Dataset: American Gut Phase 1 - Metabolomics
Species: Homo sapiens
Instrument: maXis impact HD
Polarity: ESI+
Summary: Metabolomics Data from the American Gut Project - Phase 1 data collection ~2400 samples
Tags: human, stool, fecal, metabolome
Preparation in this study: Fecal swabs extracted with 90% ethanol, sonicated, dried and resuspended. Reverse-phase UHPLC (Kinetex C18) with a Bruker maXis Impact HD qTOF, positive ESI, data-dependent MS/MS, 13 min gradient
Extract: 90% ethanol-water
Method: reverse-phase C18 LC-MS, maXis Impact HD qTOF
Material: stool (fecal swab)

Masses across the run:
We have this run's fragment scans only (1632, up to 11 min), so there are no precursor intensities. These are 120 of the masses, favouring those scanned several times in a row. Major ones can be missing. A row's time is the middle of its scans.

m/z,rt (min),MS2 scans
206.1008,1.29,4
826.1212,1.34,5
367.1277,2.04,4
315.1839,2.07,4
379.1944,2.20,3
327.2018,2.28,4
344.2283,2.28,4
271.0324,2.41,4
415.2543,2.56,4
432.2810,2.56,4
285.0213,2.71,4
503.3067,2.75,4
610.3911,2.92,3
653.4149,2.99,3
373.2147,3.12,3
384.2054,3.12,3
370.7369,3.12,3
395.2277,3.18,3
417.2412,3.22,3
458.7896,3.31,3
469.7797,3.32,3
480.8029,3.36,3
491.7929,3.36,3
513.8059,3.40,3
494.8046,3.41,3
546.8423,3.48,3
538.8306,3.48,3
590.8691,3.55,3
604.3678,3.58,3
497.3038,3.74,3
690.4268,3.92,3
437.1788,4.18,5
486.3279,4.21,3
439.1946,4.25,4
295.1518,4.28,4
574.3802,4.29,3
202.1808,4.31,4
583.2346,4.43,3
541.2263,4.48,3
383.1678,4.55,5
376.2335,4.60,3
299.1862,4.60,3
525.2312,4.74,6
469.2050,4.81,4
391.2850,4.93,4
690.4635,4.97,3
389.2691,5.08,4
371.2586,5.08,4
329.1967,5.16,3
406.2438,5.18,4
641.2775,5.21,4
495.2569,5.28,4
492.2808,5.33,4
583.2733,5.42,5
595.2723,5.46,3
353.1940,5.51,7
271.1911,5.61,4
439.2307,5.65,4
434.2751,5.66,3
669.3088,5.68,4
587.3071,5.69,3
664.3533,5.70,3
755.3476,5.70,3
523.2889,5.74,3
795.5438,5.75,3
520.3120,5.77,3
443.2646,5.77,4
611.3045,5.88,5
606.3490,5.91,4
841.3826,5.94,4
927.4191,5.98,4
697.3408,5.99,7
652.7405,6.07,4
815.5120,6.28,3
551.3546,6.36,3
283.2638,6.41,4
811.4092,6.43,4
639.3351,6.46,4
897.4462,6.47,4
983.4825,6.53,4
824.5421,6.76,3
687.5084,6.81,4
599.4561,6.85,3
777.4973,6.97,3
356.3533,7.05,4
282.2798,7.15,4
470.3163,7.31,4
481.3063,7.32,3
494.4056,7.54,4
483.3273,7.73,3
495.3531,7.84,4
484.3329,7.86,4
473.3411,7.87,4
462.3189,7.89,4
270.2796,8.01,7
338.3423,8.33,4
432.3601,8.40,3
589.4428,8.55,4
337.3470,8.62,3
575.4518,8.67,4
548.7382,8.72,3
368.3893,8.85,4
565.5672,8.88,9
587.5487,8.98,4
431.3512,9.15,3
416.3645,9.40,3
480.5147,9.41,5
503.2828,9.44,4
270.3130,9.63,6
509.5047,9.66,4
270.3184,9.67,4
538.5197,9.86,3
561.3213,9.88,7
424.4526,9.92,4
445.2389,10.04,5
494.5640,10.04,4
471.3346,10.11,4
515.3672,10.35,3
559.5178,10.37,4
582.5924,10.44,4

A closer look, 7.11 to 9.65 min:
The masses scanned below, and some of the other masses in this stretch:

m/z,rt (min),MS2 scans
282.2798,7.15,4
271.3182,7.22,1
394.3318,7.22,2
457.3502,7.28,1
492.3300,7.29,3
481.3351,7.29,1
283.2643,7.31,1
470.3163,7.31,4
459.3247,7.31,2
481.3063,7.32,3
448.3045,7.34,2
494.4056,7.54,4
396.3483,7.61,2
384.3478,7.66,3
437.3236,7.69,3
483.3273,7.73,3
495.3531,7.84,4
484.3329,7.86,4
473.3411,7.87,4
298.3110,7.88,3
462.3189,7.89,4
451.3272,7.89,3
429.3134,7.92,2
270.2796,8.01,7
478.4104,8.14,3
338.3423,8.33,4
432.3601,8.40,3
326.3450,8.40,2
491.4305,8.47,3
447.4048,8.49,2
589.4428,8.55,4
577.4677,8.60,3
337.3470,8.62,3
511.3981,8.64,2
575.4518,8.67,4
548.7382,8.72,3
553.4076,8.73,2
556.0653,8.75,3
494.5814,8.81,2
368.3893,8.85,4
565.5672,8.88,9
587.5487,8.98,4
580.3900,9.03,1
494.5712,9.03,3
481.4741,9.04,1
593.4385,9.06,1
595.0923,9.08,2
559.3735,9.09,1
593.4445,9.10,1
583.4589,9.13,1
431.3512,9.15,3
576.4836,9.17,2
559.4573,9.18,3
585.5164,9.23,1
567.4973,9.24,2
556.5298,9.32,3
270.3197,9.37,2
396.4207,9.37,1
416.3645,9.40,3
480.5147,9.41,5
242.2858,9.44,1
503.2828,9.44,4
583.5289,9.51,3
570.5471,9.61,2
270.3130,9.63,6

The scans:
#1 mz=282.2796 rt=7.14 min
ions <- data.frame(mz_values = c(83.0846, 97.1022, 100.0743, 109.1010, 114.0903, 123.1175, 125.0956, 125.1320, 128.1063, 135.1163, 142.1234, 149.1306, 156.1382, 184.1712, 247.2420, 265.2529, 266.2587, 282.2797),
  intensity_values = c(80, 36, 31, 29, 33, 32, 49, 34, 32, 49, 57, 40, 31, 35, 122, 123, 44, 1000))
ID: Probably FA 18:1 amide, C18H35NO, as [M+H]+. (p = 0.77).
Peak assignments:
  83.0846: C6H11+
  109.1010: C8H13+
  114.0903: C6H12NO+
  123.1175: C9H15+
  125.0956: C8H13O+
  125.1320: C9H17+
  128.1063: C7H14NO+
  135.1163: C10H15+
  142.1234: C8H16NO+
  156.1382: C9H18NO+
  247.2420: C18H31+ (H2O + NH3 lost)
  265.2529: C18H33O+ (NH3 lost)
  282.2797: precursor

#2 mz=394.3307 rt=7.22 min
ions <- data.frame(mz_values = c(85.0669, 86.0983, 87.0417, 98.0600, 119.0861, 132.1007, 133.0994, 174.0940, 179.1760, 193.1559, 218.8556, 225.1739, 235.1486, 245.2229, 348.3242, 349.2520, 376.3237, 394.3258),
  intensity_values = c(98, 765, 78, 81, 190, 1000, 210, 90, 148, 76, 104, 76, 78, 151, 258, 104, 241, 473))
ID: Ion formula C24H44NO3+; adduct and structure open. A better scan would help confirm this.

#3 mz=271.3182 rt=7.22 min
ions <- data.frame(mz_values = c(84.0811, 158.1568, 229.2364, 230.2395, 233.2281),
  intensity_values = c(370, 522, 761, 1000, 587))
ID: Ion formula probably C18H40N+. What was isolated is the M+1 isotope of that ion.

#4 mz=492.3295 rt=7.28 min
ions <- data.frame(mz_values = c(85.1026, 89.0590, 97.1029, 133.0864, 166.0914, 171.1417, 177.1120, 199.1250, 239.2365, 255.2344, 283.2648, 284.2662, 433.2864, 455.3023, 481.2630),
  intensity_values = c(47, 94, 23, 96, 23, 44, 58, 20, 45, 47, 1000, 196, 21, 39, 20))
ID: Ion formula probably C28H46NO6+. A better scan would help confirm this.

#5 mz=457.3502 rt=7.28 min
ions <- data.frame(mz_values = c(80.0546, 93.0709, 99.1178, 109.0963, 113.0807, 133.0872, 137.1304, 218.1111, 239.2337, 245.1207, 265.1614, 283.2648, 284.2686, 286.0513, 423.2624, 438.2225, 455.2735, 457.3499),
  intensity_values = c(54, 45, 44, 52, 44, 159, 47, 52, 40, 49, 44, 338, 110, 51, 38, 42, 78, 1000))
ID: Ion formula probably C26H49O6+. A better scan would help confirm this.

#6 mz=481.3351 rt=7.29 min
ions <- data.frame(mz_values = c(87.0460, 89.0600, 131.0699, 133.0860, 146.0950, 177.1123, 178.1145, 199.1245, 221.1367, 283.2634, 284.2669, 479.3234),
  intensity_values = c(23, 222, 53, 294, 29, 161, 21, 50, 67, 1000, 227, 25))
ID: Small ions: 89.0600 C4H9O2+. Commonly read as 89.0600 (polyethylene glycol unit), though other structures fit. No confident formula. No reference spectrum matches.

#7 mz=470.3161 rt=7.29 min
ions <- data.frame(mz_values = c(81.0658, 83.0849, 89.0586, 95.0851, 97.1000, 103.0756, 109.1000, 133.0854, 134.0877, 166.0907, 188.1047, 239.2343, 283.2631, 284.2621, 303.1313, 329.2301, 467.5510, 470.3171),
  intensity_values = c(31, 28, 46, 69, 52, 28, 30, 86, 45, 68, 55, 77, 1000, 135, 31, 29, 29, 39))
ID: Small ions: 97.1000 C7H13+, 95.0851 C7H11+. No confident formula. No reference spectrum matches.

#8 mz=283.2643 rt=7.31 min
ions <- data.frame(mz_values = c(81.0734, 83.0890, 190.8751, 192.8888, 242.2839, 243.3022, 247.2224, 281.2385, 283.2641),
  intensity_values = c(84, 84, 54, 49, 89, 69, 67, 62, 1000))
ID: Ion formula probably C18H35O2+. A better scan would help confirm this.

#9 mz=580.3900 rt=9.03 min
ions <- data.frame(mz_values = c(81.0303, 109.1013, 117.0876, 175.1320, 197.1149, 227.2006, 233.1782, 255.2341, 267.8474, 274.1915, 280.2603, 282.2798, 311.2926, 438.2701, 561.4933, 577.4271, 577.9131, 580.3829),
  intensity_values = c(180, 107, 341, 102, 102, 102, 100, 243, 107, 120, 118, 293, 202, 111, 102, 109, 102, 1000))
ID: Small ions: 109.1013 C8H13+. No confident formula. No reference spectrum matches.

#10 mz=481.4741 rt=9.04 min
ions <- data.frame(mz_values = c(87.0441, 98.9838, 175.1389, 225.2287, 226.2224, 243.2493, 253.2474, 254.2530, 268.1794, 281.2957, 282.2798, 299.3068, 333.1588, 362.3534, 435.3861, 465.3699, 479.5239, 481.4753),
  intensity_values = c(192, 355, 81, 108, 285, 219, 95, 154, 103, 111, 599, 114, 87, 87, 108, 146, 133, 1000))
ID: Ion formula probably C30H61N2O2+. A better scan would help confirm this.

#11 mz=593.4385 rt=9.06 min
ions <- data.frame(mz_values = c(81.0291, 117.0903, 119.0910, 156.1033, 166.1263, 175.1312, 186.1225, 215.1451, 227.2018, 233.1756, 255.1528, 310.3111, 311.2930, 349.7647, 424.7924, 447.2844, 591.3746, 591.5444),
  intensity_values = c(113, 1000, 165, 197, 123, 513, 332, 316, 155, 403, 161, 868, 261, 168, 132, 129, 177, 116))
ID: Ion formula probably C30H61N2O9+. A better scan would help confirm this.

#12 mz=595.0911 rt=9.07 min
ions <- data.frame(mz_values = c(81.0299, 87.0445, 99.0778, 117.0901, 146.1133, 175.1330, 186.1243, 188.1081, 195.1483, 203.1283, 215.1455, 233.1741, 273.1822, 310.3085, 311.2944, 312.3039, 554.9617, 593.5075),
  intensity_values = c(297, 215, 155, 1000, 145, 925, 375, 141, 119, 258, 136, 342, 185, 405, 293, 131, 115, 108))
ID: Small ions: 87.0445 C4H7O2+. No confident formula. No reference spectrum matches.

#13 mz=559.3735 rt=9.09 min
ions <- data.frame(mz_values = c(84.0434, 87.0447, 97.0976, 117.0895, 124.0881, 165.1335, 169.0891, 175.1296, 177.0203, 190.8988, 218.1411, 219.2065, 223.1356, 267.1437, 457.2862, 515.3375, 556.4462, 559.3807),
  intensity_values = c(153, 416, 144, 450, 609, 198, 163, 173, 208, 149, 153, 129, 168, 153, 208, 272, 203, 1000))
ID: Small ions: 87.0447 C4H7O2+, 84.0434 C4H6NO+. Commonly read as 84.0434 (glutamate or glutamine fragment), though other structures fit. No confident formula. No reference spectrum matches.

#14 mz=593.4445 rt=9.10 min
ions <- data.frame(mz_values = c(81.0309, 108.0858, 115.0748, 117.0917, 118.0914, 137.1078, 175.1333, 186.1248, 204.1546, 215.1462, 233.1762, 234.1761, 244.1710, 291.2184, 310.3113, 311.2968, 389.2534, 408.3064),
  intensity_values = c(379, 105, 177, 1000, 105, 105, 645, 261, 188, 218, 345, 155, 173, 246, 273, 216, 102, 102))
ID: Small ions: 137.1078 C8H13N2+, 117.0917 C6H13O2+. No confident formula. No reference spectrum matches.

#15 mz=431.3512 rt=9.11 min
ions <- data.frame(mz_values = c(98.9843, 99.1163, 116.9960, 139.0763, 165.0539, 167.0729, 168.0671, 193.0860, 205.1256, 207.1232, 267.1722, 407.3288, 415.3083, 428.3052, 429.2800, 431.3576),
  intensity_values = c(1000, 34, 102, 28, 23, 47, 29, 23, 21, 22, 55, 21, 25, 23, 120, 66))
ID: Ion formula probably C28H47O3+. A better scan would help confirm this. Much of the strong signal is not assigned to this ion.

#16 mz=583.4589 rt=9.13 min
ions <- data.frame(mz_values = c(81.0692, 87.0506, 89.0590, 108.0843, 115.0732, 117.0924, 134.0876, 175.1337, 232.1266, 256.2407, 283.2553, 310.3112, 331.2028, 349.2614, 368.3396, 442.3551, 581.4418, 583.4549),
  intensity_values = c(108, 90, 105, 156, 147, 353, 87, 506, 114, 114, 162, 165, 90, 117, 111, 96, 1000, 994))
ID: Small ions: 89.0590 C4H9O2+, 81.0692 C6H9+. No confident formula. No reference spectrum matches.

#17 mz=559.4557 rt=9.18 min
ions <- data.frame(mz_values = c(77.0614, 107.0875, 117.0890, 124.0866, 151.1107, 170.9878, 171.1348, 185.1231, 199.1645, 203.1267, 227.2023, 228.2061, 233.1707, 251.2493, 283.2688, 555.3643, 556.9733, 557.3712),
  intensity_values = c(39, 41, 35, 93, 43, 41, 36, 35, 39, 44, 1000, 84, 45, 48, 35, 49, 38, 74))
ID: Ion formula C32H63O7+; adduct and structure open. A better scan would help confirm this.

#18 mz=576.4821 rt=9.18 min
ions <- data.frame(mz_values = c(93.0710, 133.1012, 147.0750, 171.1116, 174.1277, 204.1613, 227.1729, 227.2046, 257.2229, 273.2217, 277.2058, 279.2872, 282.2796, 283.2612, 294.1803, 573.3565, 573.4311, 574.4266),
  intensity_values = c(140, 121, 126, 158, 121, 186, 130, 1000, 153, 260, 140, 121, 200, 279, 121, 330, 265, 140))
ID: Ion formula probably C32H66NO7+. A better scan would help confirm this.

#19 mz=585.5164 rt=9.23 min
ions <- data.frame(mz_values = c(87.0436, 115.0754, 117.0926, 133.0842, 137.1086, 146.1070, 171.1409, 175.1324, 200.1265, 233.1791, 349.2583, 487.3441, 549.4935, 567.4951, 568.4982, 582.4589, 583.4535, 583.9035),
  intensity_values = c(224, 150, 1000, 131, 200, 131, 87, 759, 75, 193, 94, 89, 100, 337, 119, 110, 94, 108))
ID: Small ions: 115.0754 C6H11O2+, 87.0436 C4H7O2+. No confident formula. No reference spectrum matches.

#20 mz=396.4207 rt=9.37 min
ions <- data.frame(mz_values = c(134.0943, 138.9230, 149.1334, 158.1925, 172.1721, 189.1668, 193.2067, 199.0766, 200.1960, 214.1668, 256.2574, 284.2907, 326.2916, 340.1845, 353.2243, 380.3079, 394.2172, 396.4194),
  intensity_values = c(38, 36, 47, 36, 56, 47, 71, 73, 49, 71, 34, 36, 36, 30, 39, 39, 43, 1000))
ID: Ion formula probably C26H54NO+. A better scan would help confirm this.

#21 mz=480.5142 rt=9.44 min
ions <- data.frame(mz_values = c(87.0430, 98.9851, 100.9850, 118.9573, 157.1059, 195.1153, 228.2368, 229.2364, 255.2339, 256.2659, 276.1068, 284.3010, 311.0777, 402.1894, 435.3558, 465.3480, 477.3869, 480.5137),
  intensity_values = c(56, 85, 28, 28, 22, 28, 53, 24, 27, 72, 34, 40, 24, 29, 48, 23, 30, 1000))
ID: Ion formula probably C32H66NO+. A better scan would help confirm this.

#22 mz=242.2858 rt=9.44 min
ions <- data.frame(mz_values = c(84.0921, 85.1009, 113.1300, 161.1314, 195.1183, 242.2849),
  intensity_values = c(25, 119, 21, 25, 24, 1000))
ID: Ion formula C16H36N+; adduct and structure open. A better scan would help confirm this. (p = 0.94).
Peak assignments:
  85.1009: C6H13+
  242.2849: precursor

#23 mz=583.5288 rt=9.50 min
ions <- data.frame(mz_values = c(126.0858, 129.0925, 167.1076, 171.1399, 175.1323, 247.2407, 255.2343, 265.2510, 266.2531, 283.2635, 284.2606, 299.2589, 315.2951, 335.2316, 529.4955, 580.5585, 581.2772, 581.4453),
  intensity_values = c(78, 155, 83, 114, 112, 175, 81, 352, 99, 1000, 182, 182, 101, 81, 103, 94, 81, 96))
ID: Ion formula probably C36H71O5+. (p = 0.90).
Peak assignments:
  175.1323: C9H19O3+
  247.2407: C18H31+
  265.2510: C18H33O+
  283.2635: C18H35O2+
  299.2589: C18H35O3+
  529.4955: C36H65O2+ (3 H2O lost)

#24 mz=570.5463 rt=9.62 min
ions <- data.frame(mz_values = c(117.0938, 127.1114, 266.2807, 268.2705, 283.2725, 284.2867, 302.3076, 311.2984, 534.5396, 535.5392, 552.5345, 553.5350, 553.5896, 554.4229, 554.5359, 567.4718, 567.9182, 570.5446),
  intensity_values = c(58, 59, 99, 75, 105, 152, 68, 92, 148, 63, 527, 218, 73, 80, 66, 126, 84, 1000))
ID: A weak lead: Cer 35:0;O3, C35H71NO4, [M+H]+.

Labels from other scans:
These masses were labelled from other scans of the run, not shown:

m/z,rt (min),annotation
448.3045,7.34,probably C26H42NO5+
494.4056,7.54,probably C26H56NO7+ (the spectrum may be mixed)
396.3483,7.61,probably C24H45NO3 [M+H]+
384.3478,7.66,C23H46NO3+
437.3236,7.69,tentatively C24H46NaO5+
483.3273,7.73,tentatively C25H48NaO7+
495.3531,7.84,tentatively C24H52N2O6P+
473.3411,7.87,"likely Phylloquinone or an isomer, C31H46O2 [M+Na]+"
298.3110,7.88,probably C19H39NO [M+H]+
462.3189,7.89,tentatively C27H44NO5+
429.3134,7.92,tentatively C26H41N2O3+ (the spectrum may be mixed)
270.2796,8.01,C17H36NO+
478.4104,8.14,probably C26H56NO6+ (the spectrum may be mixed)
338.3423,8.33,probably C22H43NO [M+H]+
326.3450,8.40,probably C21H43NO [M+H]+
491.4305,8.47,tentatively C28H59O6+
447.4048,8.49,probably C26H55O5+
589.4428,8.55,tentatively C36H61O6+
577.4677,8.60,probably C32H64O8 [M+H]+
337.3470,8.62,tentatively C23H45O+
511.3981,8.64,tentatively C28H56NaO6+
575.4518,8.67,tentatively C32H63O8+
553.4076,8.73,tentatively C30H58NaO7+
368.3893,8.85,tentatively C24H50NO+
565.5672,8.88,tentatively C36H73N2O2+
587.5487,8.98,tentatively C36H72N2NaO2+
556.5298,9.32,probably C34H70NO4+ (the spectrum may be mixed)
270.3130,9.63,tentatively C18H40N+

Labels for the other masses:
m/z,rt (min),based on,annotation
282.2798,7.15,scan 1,"likely FA 18:1 amide, C18H35NO [M+H]+, usually a lab contaminant"
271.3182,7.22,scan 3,perhaps an isotope peak of C18H40N+
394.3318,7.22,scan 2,probably C24H44NO3+
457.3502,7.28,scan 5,tentatively C26H49O6+
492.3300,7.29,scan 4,tentatively C28H46NO6+
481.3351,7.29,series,"probably a PEG-type polymer or detergent, one of a series with steps of C2H4O"
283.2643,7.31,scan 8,tentatively C18H35O2+
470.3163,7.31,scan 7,unassigned
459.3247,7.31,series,"probably a PEG-type polymer or detergent, one of a series with steps of C2H4O"
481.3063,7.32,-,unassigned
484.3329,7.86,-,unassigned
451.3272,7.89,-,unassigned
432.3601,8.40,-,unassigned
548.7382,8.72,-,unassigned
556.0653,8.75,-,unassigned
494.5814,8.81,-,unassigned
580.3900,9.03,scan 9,unassigned
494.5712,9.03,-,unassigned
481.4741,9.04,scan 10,tentatively C30H61N2O2+
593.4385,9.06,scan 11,tentatively C30H61N2O9+
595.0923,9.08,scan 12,unassigned
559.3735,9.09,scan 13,unassigned
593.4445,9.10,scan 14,unassigned
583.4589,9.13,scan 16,unassigned
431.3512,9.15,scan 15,tentatively C28H47O3+ (the spectrum may be mixed)
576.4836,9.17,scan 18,tentatively C32H66NO7+
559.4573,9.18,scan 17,probably C32H63O7+
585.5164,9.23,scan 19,unassigned
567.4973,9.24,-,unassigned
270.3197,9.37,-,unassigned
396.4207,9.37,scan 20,tentatively C26H54NO+
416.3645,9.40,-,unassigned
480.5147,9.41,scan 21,tentatively C32H66NO+
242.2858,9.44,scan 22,probably C16H36N+
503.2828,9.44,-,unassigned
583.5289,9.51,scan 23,tentatively C36H71O5+
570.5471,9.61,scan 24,"tentatively Cer 35:0;O3, C35H71NO4 [M+H]+"